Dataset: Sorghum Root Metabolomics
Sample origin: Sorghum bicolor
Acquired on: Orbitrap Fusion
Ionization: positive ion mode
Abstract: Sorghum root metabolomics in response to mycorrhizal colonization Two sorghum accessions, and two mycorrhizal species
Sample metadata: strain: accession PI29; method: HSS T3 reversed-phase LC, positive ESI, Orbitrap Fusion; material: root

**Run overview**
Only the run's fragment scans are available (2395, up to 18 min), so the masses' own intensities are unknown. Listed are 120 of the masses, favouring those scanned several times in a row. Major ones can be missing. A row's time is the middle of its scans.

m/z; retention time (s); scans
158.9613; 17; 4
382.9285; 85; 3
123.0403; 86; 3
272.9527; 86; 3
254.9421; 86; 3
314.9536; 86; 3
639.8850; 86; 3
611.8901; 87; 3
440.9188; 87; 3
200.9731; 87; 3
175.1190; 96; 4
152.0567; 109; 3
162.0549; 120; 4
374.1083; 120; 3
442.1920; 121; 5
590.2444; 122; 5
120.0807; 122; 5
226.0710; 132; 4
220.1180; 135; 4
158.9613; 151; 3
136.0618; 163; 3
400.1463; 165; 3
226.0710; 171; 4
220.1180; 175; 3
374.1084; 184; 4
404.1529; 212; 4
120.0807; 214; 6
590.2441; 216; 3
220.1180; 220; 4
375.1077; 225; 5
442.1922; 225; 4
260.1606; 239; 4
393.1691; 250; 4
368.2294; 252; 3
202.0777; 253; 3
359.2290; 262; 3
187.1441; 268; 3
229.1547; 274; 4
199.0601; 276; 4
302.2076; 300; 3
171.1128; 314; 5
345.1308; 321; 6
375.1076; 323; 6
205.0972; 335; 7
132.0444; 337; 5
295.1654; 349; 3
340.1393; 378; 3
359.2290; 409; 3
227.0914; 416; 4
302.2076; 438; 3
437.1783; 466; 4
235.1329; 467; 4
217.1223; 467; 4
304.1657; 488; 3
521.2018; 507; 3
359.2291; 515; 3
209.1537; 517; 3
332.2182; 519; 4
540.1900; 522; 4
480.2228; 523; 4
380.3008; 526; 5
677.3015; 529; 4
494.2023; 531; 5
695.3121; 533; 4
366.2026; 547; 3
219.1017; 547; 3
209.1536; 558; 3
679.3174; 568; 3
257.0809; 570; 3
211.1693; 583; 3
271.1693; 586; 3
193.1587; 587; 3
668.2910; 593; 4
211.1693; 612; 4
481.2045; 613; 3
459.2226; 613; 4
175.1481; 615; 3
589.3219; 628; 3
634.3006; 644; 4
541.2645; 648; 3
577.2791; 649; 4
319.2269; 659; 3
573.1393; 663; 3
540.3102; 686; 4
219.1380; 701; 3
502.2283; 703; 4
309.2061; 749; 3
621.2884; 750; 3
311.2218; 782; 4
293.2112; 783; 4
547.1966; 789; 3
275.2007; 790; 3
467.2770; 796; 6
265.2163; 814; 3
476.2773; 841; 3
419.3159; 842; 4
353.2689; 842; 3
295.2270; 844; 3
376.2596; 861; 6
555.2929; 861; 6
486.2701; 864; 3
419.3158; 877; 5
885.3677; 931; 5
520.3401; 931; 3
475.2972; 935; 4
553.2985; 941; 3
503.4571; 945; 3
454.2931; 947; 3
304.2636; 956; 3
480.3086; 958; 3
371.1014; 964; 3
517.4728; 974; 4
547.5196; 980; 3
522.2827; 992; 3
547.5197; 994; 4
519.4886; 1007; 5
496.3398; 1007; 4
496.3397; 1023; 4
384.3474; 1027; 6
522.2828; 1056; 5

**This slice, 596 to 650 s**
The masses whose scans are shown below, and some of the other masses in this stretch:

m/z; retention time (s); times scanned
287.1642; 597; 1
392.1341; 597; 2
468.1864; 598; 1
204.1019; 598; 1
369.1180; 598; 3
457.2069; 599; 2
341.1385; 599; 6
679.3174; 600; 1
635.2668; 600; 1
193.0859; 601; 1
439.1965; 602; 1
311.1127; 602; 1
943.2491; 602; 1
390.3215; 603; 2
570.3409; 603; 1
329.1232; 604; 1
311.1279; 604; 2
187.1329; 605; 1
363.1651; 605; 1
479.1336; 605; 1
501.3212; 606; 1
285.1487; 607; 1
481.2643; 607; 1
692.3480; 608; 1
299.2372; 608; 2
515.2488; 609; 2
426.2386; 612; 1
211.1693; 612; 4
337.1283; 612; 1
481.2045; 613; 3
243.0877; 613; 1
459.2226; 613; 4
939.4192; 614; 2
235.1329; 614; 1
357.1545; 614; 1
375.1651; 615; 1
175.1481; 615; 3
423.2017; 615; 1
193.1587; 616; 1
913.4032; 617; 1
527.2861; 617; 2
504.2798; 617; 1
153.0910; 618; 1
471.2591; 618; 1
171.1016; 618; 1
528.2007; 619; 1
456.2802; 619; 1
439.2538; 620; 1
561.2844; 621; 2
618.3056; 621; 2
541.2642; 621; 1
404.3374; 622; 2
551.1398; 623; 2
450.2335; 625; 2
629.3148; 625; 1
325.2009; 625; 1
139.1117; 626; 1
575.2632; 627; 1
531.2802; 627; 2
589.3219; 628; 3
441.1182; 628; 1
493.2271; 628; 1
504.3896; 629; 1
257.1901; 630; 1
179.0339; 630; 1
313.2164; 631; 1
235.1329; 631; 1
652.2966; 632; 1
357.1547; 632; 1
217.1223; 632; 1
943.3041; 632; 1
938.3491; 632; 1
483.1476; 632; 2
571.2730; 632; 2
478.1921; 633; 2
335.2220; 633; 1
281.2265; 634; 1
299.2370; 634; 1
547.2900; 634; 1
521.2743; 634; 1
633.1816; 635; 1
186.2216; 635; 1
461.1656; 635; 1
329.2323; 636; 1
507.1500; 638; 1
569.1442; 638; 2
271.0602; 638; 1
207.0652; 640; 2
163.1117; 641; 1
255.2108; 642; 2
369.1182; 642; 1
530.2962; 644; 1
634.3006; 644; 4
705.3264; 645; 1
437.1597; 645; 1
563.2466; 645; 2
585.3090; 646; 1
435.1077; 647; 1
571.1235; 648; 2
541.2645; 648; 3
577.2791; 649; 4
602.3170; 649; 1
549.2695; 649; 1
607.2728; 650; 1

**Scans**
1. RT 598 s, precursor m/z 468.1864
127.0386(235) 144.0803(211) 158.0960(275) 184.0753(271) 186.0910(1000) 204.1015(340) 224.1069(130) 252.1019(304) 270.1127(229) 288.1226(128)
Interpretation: C22H30NO10+; most likely C22H29NO10 as [M+H]+. No structure assigned.
Possible structures for C22H29NO10 [M+H]+ (probability): 0.11 CC(O)(CC(=O)O)CC(=O)OCC1OC(OCCc2c[nH]c3ccccc23)C(O)C(O)C1O (in silico) | 0.89 not listed
Peak assignments: 127.0386 = C6H7O3+ | 144.0803 = C10H10N+ | 158.0960 = C11H12N+ | 184.0753 = C12H10NO+ | 186.0910 = C12H12NO+ | 204.1015 = C12H14NO2+ | 224.1069 = C15H14NO+ | 252.1019 = C16H14NO2+ | 270.1127 = C16H16NO3+ | 288.1226 = C16H18NO4+

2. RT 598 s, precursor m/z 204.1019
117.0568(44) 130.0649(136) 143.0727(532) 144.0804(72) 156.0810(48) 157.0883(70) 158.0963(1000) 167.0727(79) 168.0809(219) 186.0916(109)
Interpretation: The ion is C12H14NO2+.
Peak assignments: 130.0649 = C9H8N+ (C3H6O2 lost) | 143.0727 = C10H9N+• | 144.0804 = C10H10N+ (C2H4O2 lost) | 156.0810 = C11H10N+ (CH4O2 lost) | 158.0963 = C11H12N+ (CH2O2 lost) | 168.0809 = C12H10N+ (2 H2O lost) | 186.0916 = C12H12NO+ (H2O lost)

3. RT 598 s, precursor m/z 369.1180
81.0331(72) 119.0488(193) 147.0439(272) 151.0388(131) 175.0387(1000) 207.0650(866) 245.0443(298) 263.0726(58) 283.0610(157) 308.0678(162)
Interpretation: The ion is C17H21O9+.
Peak assignments: 81.0331 = C5H5O+ | 119.0488 = C8H7O+ | 147.0439 = C9H7O2+ | 151.0388 = C8H7O3+ | 175.0387 = C10H7O3+ | 207.0650 = C11H11O4+

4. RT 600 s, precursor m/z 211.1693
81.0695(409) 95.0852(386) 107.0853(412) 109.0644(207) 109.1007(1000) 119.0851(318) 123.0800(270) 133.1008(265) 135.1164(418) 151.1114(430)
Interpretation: The ion is C13H23O2+.
Peak assignments: 81.0695 = C6H9+ | 95.0852 = C7H11+ | 107.0853 = C8H11+ | 109.0644 = C7H9O+ | 109.1007 = C8H13+ | 123.0800 = C8H11O+ (C5H12O lost) | 133.1008 = C10H13+ | 135.1164 = C10H15+ (C3H8O2 lost) | 151.1114 = C10H15O+ (C3H8O lost)

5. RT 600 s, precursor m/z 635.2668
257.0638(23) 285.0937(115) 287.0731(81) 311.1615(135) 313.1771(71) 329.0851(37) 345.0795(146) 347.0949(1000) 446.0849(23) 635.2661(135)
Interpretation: C30H44NaO13+; most likely C30H44O13 as [M+Na]+. No structure assigned.
Peak assignments: 285.0937 = C11H18NaO7+ | 287.0731 = C10H16NaO8+ | 311.1615 = C18H24NaO3+ | 313.1771 = C18H26NaO3+ | 347.0949 = C12H20NaO10+ | 635.2661 = C30H44NaO13+ precursor

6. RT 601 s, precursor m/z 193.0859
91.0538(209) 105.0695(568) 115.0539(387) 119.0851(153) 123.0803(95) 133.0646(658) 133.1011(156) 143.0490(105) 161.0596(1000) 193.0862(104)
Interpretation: The ion is C11H13O3+.
Peak assignments: 91.0538 = C7H7+ | 105.0695 = C8H9+ (C3H4O3 lost) | 115.0539 = C9H7+ (C2H6O3 lost) | 119.0851 = C9H11+ (C2H2O3 lost) | 123.0803 = C8H11O+ (C3H2O2 lost) | 133.0646 = C9H9O+ (C2H4O2 lost) | 143.0490 = C10H7O+ | 161.0596 = C10H9O2+ (CH4O lost) | 193.0862 = C11H13O3+ precursor

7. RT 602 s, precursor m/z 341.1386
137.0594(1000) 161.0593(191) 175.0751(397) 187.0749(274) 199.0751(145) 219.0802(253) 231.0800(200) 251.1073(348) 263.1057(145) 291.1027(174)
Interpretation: The ion is C20H21O5+.
Possible structures for C20H22O6 [M+H-H2O]+ (probability): 0.09 Dehydrodiconiferyl alcohol, COc1cc(C2Oc3c(OC)cc(C=CCO)cc3C2CO)ccc1O | 0.03 COc1cc(C2Oc3cc(C=CCO)cc(OC)c3C2CO)ccc1O | 0.88 not listed
Peak assignments: 137.0594 = C8H9O2+ | 161.0593 = C10H9O2+ | 175.0751 = C11H11O2+ | 187.0749 = C12H11O2+ | 199.0751 = C13H11O2+ | 219.0802 = C16H11O+ | 231.0800 = C17H11O+ | 263.1057 = C18H15O2+ (C2H6O3 lost)

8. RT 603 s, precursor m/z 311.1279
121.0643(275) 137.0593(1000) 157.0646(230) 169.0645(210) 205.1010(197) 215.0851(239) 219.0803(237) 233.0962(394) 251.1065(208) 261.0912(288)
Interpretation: The ion is C19H19O4+.
Peak assignments: 121.0643 = C8H9O+ | 137.0593 = C8H9O2+ | 157.0646 = C11H9O+ | 169.0645 = C12H9O+ | 205.1010 = C16H13+ | 215.0851 = C17H11+ | 219.0803 = C16H11O+ (C3H8O3 lost) | 233.0962 = C17H13O+ (C2H6O3 lost) | 251.1065 = C17H15O2+ (C2H4O2 lost) | 261.0912 = C18H13O2+

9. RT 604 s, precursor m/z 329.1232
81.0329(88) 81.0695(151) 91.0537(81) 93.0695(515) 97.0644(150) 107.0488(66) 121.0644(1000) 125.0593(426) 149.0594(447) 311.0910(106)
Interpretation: The ion is C15H21O8+.
Possible structures for C15H22O9 [M+H-H2O]+ (probability): 0.49 aucubin, OCC1=CC(O)C2C=COC(OC3OC(CO)C(O)C(O)C3O)C12 | 0.51 not listed
Peak assignments: 81.0329 = C5H5O+ | 81.0695 = C6H9+ | 91.0537 = C7H7+ | 93.0695 = C7H9+ | 97.0644 = C6H9O+ | 107.0488 = C7H7O+ | 121.0644 = C8H9O+ | 125.0593 = C7H9O2+ | 149.0594 = C9H9O2+

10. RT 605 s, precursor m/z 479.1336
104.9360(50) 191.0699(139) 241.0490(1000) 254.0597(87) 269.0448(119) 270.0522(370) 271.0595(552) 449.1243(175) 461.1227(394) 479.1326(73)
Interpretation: C26H23O9+; most likely C26H22O9 as [M+H]+. No structure assigned.
Possible structures for C26H22O9 [M+H]+ (probability): 0.05 COc1cc(C2Oc3ccc4c(=O)c(-c5ccc(O)cc5)coc4c3OC2CO)cc(OC)c1O (in silico) | 0.05 COc1cc(C2Oc3cc(O)c4c(=O)cc(-c5ccccc5)oc4c3OC2CO)cc(OC)c1O (in silico) | 0.04 COc1cc(C2Oc3cc4oc(-c5ccccc5)cc(=O)c4c(O)c3OC2CO)cc(OC)c1O (in silico) | 0.03 COc1cc(C2Oc3ccc(C=C4Oc5cc(O)ccc5C4=O)cc3OC2CO)cc(OC)c1O | 0.03 COc1cc(C2Oc3cc4oc(-c5ccc(O)cc5)cc(=O)c4cc3OC2CO)cc(OC)c1O (in silico) | 0.80 not listed
Peak assignments: 191.0699 = C11H11O3+ | 241.0490 = C14H9O4+ | 270.0522 = C15H10O5+• | 271.0595 = C15H11O5+ | 461.1227 = C26H21O8+ (H2O lost) | 479.1326 = C26H23O9+ precursor

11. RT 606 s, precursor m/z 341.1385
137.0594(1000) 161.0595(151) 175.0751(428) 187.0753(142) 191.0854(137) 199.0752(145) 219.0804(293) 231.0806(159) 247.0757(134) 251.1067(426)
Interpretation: The ion is C20H21O5+.
Possible structures for C20H22O6 [M+H-H2O]+ (probability): 0.10 Dehydrodiconiferyl alcohol, COc1cc(C2Oc3c(OC)cc(C=CCO)cc3C2CO)ccc1O | 0.03 COc1cc(C2Oc3cc(C=CCO)cc(OC)c3C2CO)ccc1O | 0.87 not listed
Peak assignments: 137.0594 = C8H9O2+ | 161.0595 = C10H9O2+ | 175.0751 = C11H11O2+ | 187.0753 = C12H11O2+ | 191.0854 = C15H11+ | 199.0752 = C13H11O2+ | 219.0804 = C16H11O+ | 231.0806 = C17H11O+ | 251.1067 = C17H15O2+ (C3H6O3 lost)

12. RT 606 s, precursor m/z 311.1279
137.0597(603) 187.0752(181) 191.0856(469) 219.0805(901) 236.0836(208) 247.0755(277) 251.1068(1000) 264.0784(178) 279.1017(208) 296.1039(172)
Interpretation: The ion is C19H19O4+.
Peak assignments: 137.0597 = C8H9O2+ | 187.0752 = C12H11O2+ | 191.0856 = C15H11+ | 219.0805 = C16H11O+ (C3H8O3 lost) | 247.0755 = C17H11O2+ | 251.1068 = C17H15O2+ (C2H4O2 lost) | 279.1017 = C18H15O3+ (CH4O lost) | 296.1039 = C18H16O4+•

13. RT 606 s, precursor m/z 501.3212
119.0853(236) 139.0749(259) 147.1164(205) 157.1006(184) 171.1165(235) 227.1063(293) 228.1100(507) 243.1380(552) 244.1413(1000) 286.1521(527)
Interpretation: Ion formula probably C30H45O6+.
Peak assignments: 119.0853 = C9H11+ | 139.0749 = C8H11O2+ | 147.1164 = C11H15+ | 157.1006 = C12H13+ | 171.1165 = C13H15+ | 227.1063 = C15H15O2+ | 243.1380 = C16H19O2+

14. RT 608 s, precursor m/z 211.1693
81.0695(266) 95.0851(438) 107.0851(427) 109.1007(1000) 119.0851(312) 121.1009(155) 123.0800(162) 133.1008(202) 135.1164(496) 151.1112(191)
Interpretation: The ion is C13H23O2+.
Peak assignments: 81.0695 = C6H9+ | 95.0851 = C7H11+ | 107.0851 = C8H11+ | 109.1007 = C8H13+ | 121.1009 = C9H13+ (C4H10O2 lost) | 123.0800 = C8H11O+ (C5H12O lost) | 133.1008 = C10H13+ | 135.1164 = C10H15+ (C3H8O2 lost) | 151.1112 = C10H15O+ (C3H8O lost)

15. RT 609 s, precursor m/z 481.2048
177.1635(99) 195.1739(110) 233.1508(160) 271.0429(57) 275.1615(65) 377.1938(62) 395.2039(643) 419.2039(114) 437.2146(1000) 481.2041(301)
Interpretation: C22H34NaO10+; most likely C22H34O10 as [M+Na]+. No structure assigned.
Possible structures for C22H34O10 [M+Na]+ (probability): 0.35 CC1=CC(=O)CC(C)(C)C1CCC(C)OC1OC(COC(=O)CC(=O)O)C(O)C(O)C1O | 0.65 not listed
Peak assignments: 177.1635 = C13H21+ | 195.1739 = C13H23O+ | 233.1508 = C13H22NaO2+ | 275.1615 = C15H24NaO3+ | 377.1938 = C21H29O6+ | 395.2039 = C19H32NaO7+ (C3H2O3 lost) | 419.2039 = C21H32NaO7+ (CH2O3 lost) | 437.2146 = C21H34NaO8+ (CO2 lost) | 481.2041 = C22H34NaO10+ precursor

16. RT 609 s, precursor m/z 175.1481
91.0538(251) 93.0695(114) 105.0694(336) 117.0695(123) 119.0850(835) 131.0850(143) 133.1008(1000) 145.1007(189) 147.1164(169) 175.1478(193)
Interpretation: The ion is C13H19+.
Peak assignments: 91.0538 = C7H7+ (C6H12 lost) | 93.0695 = C7H9+ (C6H10 lost) | 105.0694 = C8H9+ (C5H10 lost) | 117.0695 = C9H9+ (C4H10 lost) | 119.0850 = C9H11+ (C4H8 lost) | 131.0850 = C10H11+ (C3H8 lost) | 133.1008 = C10H13+ (C3H6 lost) | 145.1007 = C11H13+ (C2H6 lost) | 147.1164 = C11H15+ (C2H4 lost) | 175.1478 = C13H19+ precursor

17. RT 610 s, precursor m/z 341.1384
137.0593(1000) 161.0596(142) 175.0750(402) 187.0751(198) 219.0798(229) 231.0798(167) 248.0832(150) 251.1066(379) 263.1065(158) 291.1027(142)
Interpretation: The ion is C20H21O5+.
Peak assignments: 137.0593 = C8H9O2+ | 161.0596 = C10H9O2+ | 175.0750 = C11H11O2+ | 187.0751 = C12H11O2+ | 219.0798 = C16H11O+ | 231.0798 = C17H11O+ | 248.0832 = C17H12O2+• | 251.1066 = C17H15O2+ (C3H6O3 lost) | 263.1065 = C18H15O2+ (C2H6O3 lost)

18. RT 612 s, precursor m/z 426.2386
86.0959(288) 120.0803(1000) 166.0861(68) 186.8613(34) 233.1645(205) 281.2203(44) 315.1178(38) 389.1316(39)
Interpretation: C24H32N3O4+; most likely C24H31N3O4 as [M+H]+. No structure assigned.
Possible structures for C24H31N3O4 [M+H]+ (probability): 0.25 Phe-Leu-Phe, CC(C)CC(NC(=O)C(N)Cc1ccccc1)C(=O)NC(Cc1ccccc1)C(=O)O | 0.14 Leu-Phe-Phe, CC(C)CC(N)C(=O)NC(Cc1ccccc1)C(=O)NC(Cc1ccccc1)C(=O)O | 0.04 Phe-Phe-Leu, CC(C)CC(NC(=O)C(Cc1ccccc1)NC(=O)C(N)Cc1ccccc1)C(=O)O | 0.03 Phe-Ile-Phe, CCC(C)C(NC(=O)C(N)Cc1ccccc1)C(=O)NC(Cc1ccccc1)C(=O)O | 0.54 not listed
Peak assignments: 86.0959 = C5H12N+ | 120.0803 = C8H10N+ | 166.0861 = C9H12NO2+ | 233.1645 = C14H21N2O+

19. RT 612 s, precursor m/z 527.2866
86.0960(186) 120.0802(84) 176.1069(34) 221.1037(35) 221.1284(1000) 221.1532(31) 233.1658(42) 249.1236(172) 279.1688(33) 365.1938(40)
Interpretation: C28H39N4O6+; most likely C28H38N4O6 as [M+H]+. No structure assigned. Likely class: Polypeptides.
Possible structures for C28H38N4O6 [M+H]+ (probability): 0.09 CC(C)CC(NC(=O)C(Cc1ccccc1)NC(=O)C(N)C(C)O)C(=O)NC(Cc1ccccc1)C(=O)O (in silico) | 0.08 CCC(C)C(NC(=O)C(Cc1ccccc1)NC(=O)C(N)C(C)O)C(=O)NC(Cc1ccccc1)C(=O)O (in silico) | 0.83 not listed
Peak assignments: 86.0960 = C5H12N+ | 120.0802 = C8H10N+ | 221.1284 = C12H17N2O2+ | 249.1236 = C13H17N2O3+

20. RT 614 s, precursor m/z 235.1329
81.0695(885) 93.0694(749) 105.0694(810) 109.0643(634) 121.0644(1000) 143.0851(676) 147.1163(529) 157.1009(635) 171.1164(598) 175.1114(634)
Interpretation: The ion is C14H19O3+.
Peak assignments: 81.0695 = C6H9+ | 93.0694 = C7H9+ | 105.0694 = C8H9+ | 109.0643 = C7H9O+ | 121.0644 = C8H9O+ | 143.0851 = C11H11+ (C3H8O3 lost) | 147.1163 = C11H15+ (C3H4O3 lost) | 157.1009 = C12H13+ (C2H6O3 lost) | 171.1164 = C13H15+ (CH2O2 + H2O lost) | 175.1114 = C12H15O+ (C2H4O2 lost)

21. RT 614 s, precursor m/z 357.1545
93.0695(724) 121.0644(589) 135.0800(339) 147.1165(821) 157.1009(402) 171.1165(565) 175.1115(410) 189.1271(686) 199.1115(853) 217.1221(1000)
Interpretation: C17H25O8+; most likely C17H24O8 as [M+H]+. No structure assigned.
Peak assignments: 93.0695 = C7H9+ | 121.0644 = C8H9O+ | 135.0800 = C9H11O+ | 147.1165 = C11H15+ | 157.1009 = C12H13+ | 171.1165 = C13H15+ | 175.1115 = C12H15O+ | 189.1271 = C13H17O+ | 199.1115 = C14H15O+ | 217.1221 = C14H17O2+

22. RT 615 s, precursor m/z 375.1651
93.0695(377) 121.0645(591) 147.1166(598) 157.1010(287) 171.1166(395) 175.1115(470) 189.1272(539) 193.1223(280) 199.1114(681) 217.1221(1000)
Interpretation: [M+H]+ of C17H26O9; a weak lead is CC(CC=CCC(C)C(CC(=O)O)OC(=O)CC(=O)O)C(O)CC(=O)O or something close to it.
Peak assignments: 93.0695 = C7H9+ | 121.0645 = C8H9O+ | 147.1166 = C11H15+ | 157.1010 = C12H13+ | 171.1166 = C13H15+ | 175.1115 = C12H15O+ | 189.1272 = C13H17O+ | 193.1223 = C12H17O2+ | 199.1114 = C14H15O+ | 217.1221 = C14H17O2+

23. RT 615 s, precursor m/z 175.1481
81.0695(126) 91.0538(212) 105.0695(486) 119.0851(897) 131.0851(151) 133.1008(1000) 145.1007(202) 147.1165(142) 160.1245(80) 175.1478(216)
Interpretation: The ion is C13H19+.
Peak assignments: 81.0695 = C6H9+ (C7H10 lost) | 91.0538 = C7H7+ (C6H12 lost) | 105.0695 = C8H9+ (C5H10 lost) | 119.0851 = C9H11+ (C4H8 lost) | 131.0851 = C10H11+ (C3H8 lost) | 133.1008 = C10H13+ (C3H6 lost) | 145.1007 = C11H13+ (C2H6 lost) | 147.1165 = C11H15+ (C2H4 lost) | 175.1478 = C13H19+ precursor

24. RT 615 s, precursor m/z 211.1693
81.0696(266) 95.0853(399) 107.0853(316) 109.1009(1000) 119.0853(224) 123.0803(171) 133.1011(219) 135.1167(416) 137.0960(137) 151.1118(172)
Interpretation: The ion is C13H23O2+.
Peak assignments: 81.0696 = C6H9+ | 95.0853 = C7H11+ | 107.0853 = C8H11+ | 109.1009 = C8H13+ | 123.0803 = C8H11O+ (C5H12O lost) | 133.1011 = C10H13+ | 135.1167 = C10H15+ (C3H8O2 lost) | 137.0960 = C9H13O+ (C4H10O lost) | 151.1118 = C10H15O+ (C3H8O lost)

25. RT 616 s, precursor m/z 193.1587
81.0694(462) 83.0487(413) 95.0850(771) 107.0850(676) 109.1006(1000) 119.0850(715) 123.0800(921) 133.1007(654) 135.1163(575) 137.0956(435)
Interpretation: The ion is C13H21O+.
Peak assignments: 81.0694 = C6H9+ | 83.0487 = C5H7O+ | 95.0850 = C7H11+ (C6H10O lost) | 107.0850 = C8H11+ (C5H10O lost) | 109.1006 = C8H13+ (C5H8O lost) | 119.0850 = C9H11+ (C4H10O lost) | 123.0800 = C8H11O+ (C5H10 lost) | 133.1007 = C10H13+ (C3H8O lost) | 135.1163 = C10H15+ (C3H6O lost) | 137.0956 = C9H13O+ (C4H8 lost)

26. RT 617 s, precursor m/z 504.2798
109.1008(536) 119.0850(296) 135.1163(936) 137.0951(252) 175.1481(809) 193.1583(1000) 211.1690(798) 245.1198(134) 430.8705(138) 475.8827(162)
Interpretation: C24H42NO10+; most likely C24H38O10 as [M+NH4]+. No structure assigned. Likely class: Fatty Acyls.
Peak assignments: 109.1008 = C8H13+ | 119.0850 = C9H11+ | 135.1163 = C10H15+ | 137.0951 = C9H13O+ | 175.1481 = C13H19+ | 193.1583 = C13H21O+ | 211.1690 = C13H23O2+ | 245.1198 = C18H15N+•

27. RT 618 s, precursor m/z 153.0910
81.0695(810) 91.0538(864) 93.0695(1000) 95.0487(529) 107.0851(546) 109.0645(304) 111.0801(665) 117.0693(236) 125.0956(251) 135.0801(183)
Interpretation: The ion is C9H13O2+.
Peak assignments: 81.0695 = C6H9+ (C3H4O2 lost) | 91.0538 = C7H7+ (C2H6O2 lost) | 93.0695 = C7H9+ (C2H4O2 lost) | 95.0487 = C6H7O+ (C3H6O lost) | 107.0851 = C8H11+ (CH2O2 lost) | 109.0645 = C7H9O+ (C2H4O lost) | 111.0801 = C7H11O+ (C2H2O lost) | 117.0693 = C9H9+ (2 H2O lost) | 125.0956 = C8H13O+ (CO lost) | 135.0801 = C9H11O+ (H2O lost)

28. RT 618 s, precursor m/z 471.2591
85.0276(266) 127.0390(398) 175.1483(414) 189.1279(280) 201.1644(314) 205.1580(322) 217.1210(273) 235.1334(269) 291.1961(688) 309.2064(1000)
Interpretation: Ion formula probably C24H39O9+.

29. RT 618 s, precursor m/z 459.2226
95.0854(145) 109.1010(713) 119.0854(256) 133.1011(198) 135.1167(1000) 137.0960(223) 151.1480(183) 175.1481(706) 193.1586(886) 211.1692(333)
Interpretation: Appears at about the same time as scan 15, and the two masses fit one molecule, C22H34O10, as [M+Na]+ there and [M+H]+ here. [M+H]+ of C22H34O10; a weak lead is CC1=CC(=O)CC(C)(C)C1CCC(C)OC1OC(COC(=O)CC(=O)O)C(O)C(O)C1O or something close to it. Likely class: Fatty Acyls.
Peak assignments: 95.0854 = C7H11+ | 109.1010 = C8H13+ | 119.0854 = C9H11+ | 133.1011 = C10H13+ | 135.1167 = C10H15+ | 137.0960 = C9H13O+ | 151.1480 = C11H19+ | 175.1481 = C13H19+ | 193.1586 = C13H21O+ | 211.1692 = C13H23O2+

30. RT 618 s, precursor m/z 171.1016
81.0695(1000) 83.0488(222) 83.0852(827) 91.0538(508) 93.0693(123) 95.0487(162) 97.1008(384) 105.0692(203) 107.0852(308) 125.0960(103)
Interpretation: The ion is C9H15O3+.
Peak assignments: 81.0695 = C6H9+ (C3H6O3 lost) | 83.0488 = C5H7O+ (C4H8O2 lost) | 83.0852 = C6H11+ (C3H4O3 lost) | 91.0538 = C7H7+ | 93.0693 = C7H9+ (C2H6O3 lost) | 95.0487 = C6H7O+ (C3H8O2 lost) | 97.1008 = C7H13+ (C2H2O3 lost) | 105.0692 = C8H9+ | 107.0852 = C8H11+ (CH2O2 + H2O lost) | 125.0960 = C8H13O+ (CH2O2 lost)

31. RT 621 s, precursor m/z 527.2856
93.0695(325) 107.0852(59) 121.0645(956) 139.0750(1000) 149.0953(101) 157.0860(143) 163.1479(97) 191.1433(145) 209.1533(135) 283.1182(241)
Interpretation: The ion is C27H43O10+.
Peak assignments: 93.0695 = C7H9+ | 107.0852 = C8H11+ | 121.0645 = C8H9O+ | 139.0750 = C8H11O2+ | 149.0953 = C10H13O+ | 157.0860 = C8H13O3+ | 163.1479 = C12H19+ | 191.1433 = C13H19O+ | 209.1533 = C13H21O2+

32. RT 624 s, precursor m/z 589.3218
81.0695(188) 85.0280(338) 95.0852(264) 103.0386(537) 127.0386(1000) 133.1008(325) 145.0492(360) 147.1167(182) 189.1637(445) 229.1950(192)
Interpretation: The ion is C29H49O12+.
Peak assignments: 81.0695 = C6H9+ | 85.0280 = C4H5O2+ | 95.0852 = C7H11+ | 103.0386 = C4H7O3+ | 127.0386 = C6H7O3+ | 133.1008 = C10H13+ | 145.0492 = C6H9O4+ | 147.1167 = C11H15+ | 189.1637 = C14H21+ | 229.1950 = C17H25+

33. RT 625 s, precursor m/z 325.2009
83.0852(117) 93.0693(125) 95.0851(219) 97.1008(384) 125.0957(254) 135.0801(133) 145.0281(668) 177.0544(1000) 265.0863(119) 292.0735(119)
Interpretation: Ion formula probably C18H29O5+.
Possible structures for C18H28O5 [M+H]+ (probability): 0.20 Hymeglusin, CC(=CC(=O)O)C=C(C)CC(C)CCCCC1OC(=O)C1CO | 0.80 not listed
Peak assignments: 83.0852 = C6H11+ | 93.0693 = C7H9+ | 95.0851 = C7H11+ | 97.1008 = C7H13+ | 125.0957 = C8H13O+ | 135.0801 = C9H11O+ | 145.0281 = C9H5O2+ | 177.0544 = C10H9O3+

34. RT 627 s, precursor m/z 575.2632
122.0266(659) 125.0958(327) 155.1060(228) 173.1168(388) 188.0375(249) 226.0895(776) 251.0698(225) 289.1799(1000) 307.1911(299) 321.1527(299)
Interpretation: Small ions: 173.1168 C9H17O3+, 155.1060 C9H15O2+, 125.0958 C8H13O+. No formula scored well. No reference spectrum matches.

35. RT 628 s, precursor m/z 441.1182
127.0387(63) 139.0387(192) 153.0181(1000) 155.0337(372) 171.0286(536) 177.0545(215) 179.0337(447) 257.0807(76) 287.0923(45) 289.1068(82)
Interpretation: The ion is C23H21O9+.
Peak assignments: 127.0387 = C6H7O3+ | 139.0387 = C7H7O3+ | 153.0181 = C7H5O4+ | 155.0337 = C7H7O4+ | 171.0286 = C7H7O5+ | 177.0545 = C10H9O3+ | 179.0337 = C9H7O4+ | 257.0807 = C15H13O4+ | 289.1068 = C16H17O5+

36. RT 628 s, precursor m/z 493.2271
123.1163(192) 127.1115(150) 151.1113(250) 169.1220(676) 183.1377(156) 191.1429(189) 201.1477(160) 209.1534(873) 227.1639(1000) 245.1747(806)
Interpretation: The ion is C22H37O12+.
Peak assignments: 123.1163 = C9H15+ | 127.1115 = C8H15O+ | 151.1113 = C10H15O+ | 169.1220 = C10H17O2+ | 183.1377 = C11H19O2+ | 191.1429 = C13H19O+ | 201.1477 = C11H21O3+ | 209.1534 = C13H21O2+ | 227.1639 = C13H23O3+ | 245.1747 = C13H25O4+

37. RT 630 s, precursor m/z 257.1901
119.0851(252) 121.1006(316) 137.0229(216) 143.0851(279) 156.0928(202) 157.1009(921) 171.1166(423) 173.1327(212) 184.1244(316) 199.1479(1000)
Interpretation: The ion is C18H25O+.
Peak assignments: 119.0851 = C9H11+ | 121.1006 = C9H13+ | 143.0851 = C11H11+ | 156.0928 = C12H12+• | 157.1009 = C12H13+ | 171.1166 = C13H15+ (C5H10O lost) | 173.1327 = C13H17+ (C5H8O lost) | 184.1244 = C14H16+• | 199.1479 = C15H19+ (C3H6O lost)

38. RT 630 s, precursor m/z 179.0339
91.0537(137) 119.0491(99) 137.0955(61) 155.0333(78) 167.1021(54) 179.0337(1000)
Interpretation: C9H7O4+; most likely C9H6O4 as [M+H]+. No structure assigned.
Peak assignments: 91.0537 = C7H7+ (C2O4 lost) | 179.0337 = C9H7O4+ precursor

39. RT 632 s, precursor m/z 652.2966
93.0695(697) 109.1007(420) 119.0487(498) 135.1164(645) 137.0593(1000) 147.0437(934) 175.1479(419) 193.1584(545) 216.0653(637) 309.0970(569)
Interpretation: The ion is C32H46NO13+.
Peak assignments: 93.0695 = C7H9+ | 109.1007 = C8H13+ | 119.0487 = C8H7O+ | 135.1164 = C10H15+ | 137.0593 = C8H9O2+ | 147.0437 = C9H7O2+ | 175.1479 = C13H19+ | 193.1584 = C13H21O+ | 216.0653 = C12H10NO3+ | 309.0970 = C15H17O7+

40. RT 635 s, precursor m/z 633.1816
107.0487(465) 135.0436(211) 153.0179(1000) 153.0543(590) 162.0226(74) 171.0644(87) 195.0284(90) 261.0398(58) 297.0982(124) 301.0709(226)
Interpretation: C30H33O15+; most likely C30H32O15 as [M+H]+. No structure assigned.
Peak assignments: 107.0487 = C7H7O+ | 135.0436 = C8H7O2+ | 153.0179 = C7H5O4+ | 153.0543 = C8H9O3+ | 171.0644 = C8H11O4+ | 195.0284 = C9H7O5+

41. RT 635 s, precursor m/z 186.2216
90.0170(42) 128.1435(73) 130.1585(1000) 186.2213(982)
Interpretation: The ion is C12H28N+. Likely class: Organonitrogen compounds.
Peak assignments: 128.1435 = C8H18N+ (C4H10 lost) | 130.1585 = C8H20N+ (C4H8 lost) | 186.2213 = C12H28N+ precursor

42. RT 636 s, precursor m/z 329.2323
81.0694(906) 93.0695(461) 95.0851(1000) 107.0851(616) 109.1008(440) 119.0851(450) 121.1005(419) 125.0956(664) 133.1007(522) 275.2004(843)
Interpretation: The ion is C18H33O5+.
Peak assignments: 81.0694 = C6H9+ | 93.0695 = C7H9+ | 95.0851 = C7H11+ | 107.0851 = C8H11+ | 109.1008 = C8H13+ | 119.0851 = C9H11+ | 121.1005 = C9H13+ | 125.0956 = C8H13O+ | 133.1007 = C10H13+ | 275.2004 = C18H27O2+ (3 H2O lost)

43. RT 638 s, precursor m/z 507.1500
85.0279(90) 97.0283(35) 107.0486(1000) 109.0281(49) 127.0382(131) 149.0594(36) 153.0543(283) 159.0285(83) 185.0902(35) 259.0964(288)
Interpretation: The ion is C24H27O12+.
Peak assignments: 85.0279 = C4H5O2+ | 107.0486 = C7H7O+ | 109.0281 = C6H5O2+ | 127.0382 = C6H7O3+ | 153.0543 = C8H9O3+ | 159.0285 = C6H7O5+ | 259.0964 = C15H15O4+

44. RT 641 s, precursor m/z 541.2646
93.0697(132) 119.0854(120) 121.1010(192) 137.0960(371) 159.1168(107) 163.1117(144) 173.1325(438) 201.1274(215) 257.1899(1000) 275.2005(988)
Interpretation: The ion is C27H41O11+.
Peak assignments: 93.0697 = C7H9+ | 119.0854 = C9H11+ | 121.1010 = C9H13+ | 137.0960 = C9H13O+ | 159.1168 = C12H15+ | 163.1117 = C11H15O+ | 173.1325 = C13H17+ | 201.1274 = C14H17O+ | 257.1899 = C18H25O+ | 275.2005 = C18H27O2+

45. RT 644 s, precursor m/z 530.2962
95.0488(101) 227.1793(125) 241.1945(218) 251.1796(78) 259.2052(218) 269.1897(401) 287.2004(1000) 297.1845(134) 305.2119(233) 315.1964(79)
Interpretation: C26H44NO10+; most likely C26H40O10 as [M+NH4]+. No structure assigned.
Peak assignments: 95.0488 = C6H7O+ | 227.1793 = C17H23+ | 241.1945 = C18H25+ | 251.1796 = C19H23+ | 259.2052 = C18H27O+ | 269.1897 = C19H25O+ | 287.2004 = C19H27O2+

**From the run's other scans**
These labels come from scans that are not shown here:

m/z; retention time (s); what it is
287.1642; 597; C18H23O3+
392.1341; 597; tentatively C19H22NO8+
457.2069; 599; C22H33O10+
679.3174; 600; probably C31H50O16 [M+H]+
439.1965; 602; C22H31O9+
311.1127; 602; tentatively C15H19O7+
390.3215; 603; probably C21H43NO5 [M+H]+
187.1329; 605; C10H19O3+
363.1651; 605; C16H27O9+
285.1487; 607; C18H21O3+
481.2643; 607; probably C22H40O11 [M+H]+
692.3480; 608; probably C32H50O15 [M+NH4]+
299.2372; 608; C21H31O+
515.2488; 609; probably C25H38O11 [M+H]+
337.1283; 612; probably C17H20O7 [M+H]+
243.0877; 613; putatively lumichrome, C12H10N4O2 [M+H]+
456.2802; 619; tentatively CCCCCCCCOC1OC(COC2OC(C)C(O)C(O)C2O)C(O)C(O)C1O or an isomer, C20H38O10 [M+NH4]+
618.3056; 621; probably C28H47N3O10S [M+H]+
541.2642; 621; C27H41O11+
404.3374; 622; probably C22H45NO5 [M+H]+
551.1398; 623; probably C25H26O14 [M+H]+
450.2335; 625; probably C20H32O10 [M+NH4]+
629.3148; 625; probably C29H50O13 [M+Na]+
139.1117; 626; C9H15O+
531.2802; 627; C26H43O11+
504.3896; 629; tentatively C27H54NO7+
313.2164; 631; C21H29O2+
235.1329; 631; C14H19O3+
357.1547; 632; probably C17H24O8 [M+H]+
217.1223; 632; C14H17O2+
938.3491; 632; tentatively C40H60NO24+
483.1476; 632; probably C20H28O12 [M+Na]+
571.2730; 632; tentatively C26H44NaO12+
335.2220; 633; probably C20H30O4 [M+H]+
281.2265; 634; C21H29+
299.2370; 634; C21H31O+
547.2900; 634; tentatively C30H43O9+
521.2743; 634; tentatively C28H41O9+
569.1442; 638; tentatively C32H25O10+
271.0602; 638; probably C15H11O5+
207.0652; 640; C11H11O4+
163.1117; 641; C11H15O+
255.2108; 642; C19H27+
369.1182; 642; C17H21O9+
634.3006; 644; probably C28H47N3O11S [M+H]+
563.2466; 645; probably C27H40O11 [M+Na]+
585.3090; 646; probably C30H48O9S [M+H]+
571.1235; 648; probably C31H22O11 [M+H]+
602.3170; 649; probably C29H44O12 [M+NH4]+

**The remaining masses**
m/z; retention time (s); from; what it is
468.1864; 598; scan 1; probably C22H29NO10 [M+H]+
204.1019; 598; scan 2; C12H14NO2+
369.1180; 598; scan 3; C17H21O9+
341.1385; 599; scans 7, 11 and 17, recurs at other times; C20H21O5+ (perhaps background, or a peak's tail)
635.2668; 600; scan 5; probably C30H44O13 [M+Na]+
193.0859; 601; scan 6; C11H13O3+
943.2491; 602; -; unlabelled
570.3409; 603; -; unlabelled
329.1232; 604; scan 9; C15H21O8+
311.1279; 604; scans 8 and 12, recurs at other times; C19H19O4+ (perhaps background, or a peak's tail)
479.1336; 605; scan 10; probably C26H22O9 [M+H]+
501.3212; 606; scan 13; tentatively C30H45O6+
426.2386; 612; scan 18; probably C24H31N3O4 [M+H]+
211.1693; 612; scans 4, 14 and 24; C13H23O2+
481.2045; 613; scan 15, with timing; probably [M+Na]+ of the molecule that gives 459.2226 (C22H34O10)
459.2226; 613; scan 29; tentatively CC1=CC(=O)CC(C)(C)C1CCC(C)OC1OC(COC(=O)CC(=O)O)C(O)C(O)C1O or an isomer, C22H34O10 [M+H]+
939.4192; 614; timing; probably [2M+Na]+ of the molecule that gives 459.2226 (C22H34O10)
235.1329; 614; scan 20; C14H19O3+
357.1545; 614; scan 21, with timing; probably [M+H-H2O]+ of the molecule that gives 375.1651 (C17H26O9)
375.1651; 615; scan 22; tentatively CC(CC=CCC(C)C(CC(=O)O)OC(=O)CC(=O)O)C(O)CC(=O)O or an isomer, C17H26O9 [M+H]+
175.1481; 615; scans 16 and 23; C13H19+
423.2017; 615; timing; probably [M+H-2H2O]+ of the molecule that gives 459.2226 (C22H34O10)
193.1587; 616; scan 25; C13H21O+
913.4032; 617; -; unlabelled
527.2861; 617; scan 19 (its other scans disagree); probably C28H38N4O6 [M+H]+
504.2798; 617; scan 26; probably C24H38O10 [M+NH4]+
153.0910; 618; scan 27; C9H13O2+
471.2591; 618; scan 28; tentatively C24H39O9+
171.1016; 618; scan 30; C9H15O3+
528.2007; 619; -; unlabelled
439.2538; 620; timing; probably [M+H]+ of the molecule that gives 456.2802 (C20H38O10)
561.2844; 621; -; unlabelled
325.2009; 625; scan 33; tentatively C18H29O5+
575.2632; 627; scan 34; unlabelled
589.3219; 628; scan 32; C29H49O12+
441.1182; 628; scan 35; C23H21O9+
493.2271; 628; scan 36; C22H37O12+
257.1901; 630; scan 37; C18H25O+
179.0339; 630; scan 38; probably C9H6O4 [M+H]+
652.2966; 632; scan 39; C32H46NO13+
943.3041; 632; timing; probably [2M+Na]+ of the molecule that gives 483.1476 (C20H28O12)
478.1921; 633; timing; probably [M+NH4]+ of the molecule that gives 483.1476 (C20H28O12)
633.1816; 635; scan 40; probably C30H32O15 [M+H]+
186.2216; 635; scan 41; C12H28N+
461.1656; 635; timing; probably [M+H]+ of the molecule that gives 483.1476 (C20H28O12)
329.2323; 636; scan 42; C18H33O5+
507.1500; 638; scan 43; C24H27O12+
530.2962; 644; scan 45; probably C26H40O10 [M+NH4]+
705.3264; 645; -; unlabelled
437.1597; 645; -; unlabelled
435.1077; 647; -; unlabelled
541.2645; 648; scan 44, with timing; probably [M+H]+ of the molecule that gives 563.2466 (C27H40O11)
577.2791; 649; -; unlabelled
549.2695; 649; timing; probably [M+H-2H2O]+ of the molecule that gives 602.3170 (C29H44O12)
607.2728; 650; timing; probably [M+Na]+ of the molecule that gives 602.3170 (C29H44O12)

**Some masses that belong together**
- At 613 s, 4 masses probably come from one molecule, tentatively CC1=CC(=O)CC(C)(C)C1CCC(C)OC1OC(COC(=O)CC(=O)O)C(O)C(O)C1O or an isomer (C22H34O10): 459.2226 [M+H]+, 481.2045 [M+Na]+, 423.2017 [M+H-2H2O]+ and 939.4192 [2M+Na]+.
- At 615 s, 2 masses probably come from one molecule, tentatively CC(CC=CCC(C)C(CC(=O)O)OC(=O)CC(=O)O)C(O)CC(=O)O or an isomer (C17H26O9): 375.1651 [M+H]+ and 357.1545 [M+H-H2O]+.
- At 619 s, 2 masses probably come from one molecule, tentatively CCCCCCCCOC1OC(COC2OC(C)C(O)C(O)C2O)C(O)C(O)C1O or an isomer (C20H38O10): 456.2802 [M+NH4]+ and 439.2538 [M+H]+.
- At 632 s, 4 masses probably come from one molecule, C20H28O12: 483.1476 [M+Na]+, 461.1656 [M+H]+, 478.1921 [M+NH4]+ and 943.3041 [2M+Na]+.
- At 645 s, 2 masses probably come from one molecule, C27H40O11: 563.2466 [M+Na]+ and 541.2645 [M+H]+.
- At 649 s, 3 masses probably come from one molecule, C29H44O12: 602.3170 [M+NH4]+, 607.2728 [M+Na]+ and 549.2695 [M+H-2H2O]+.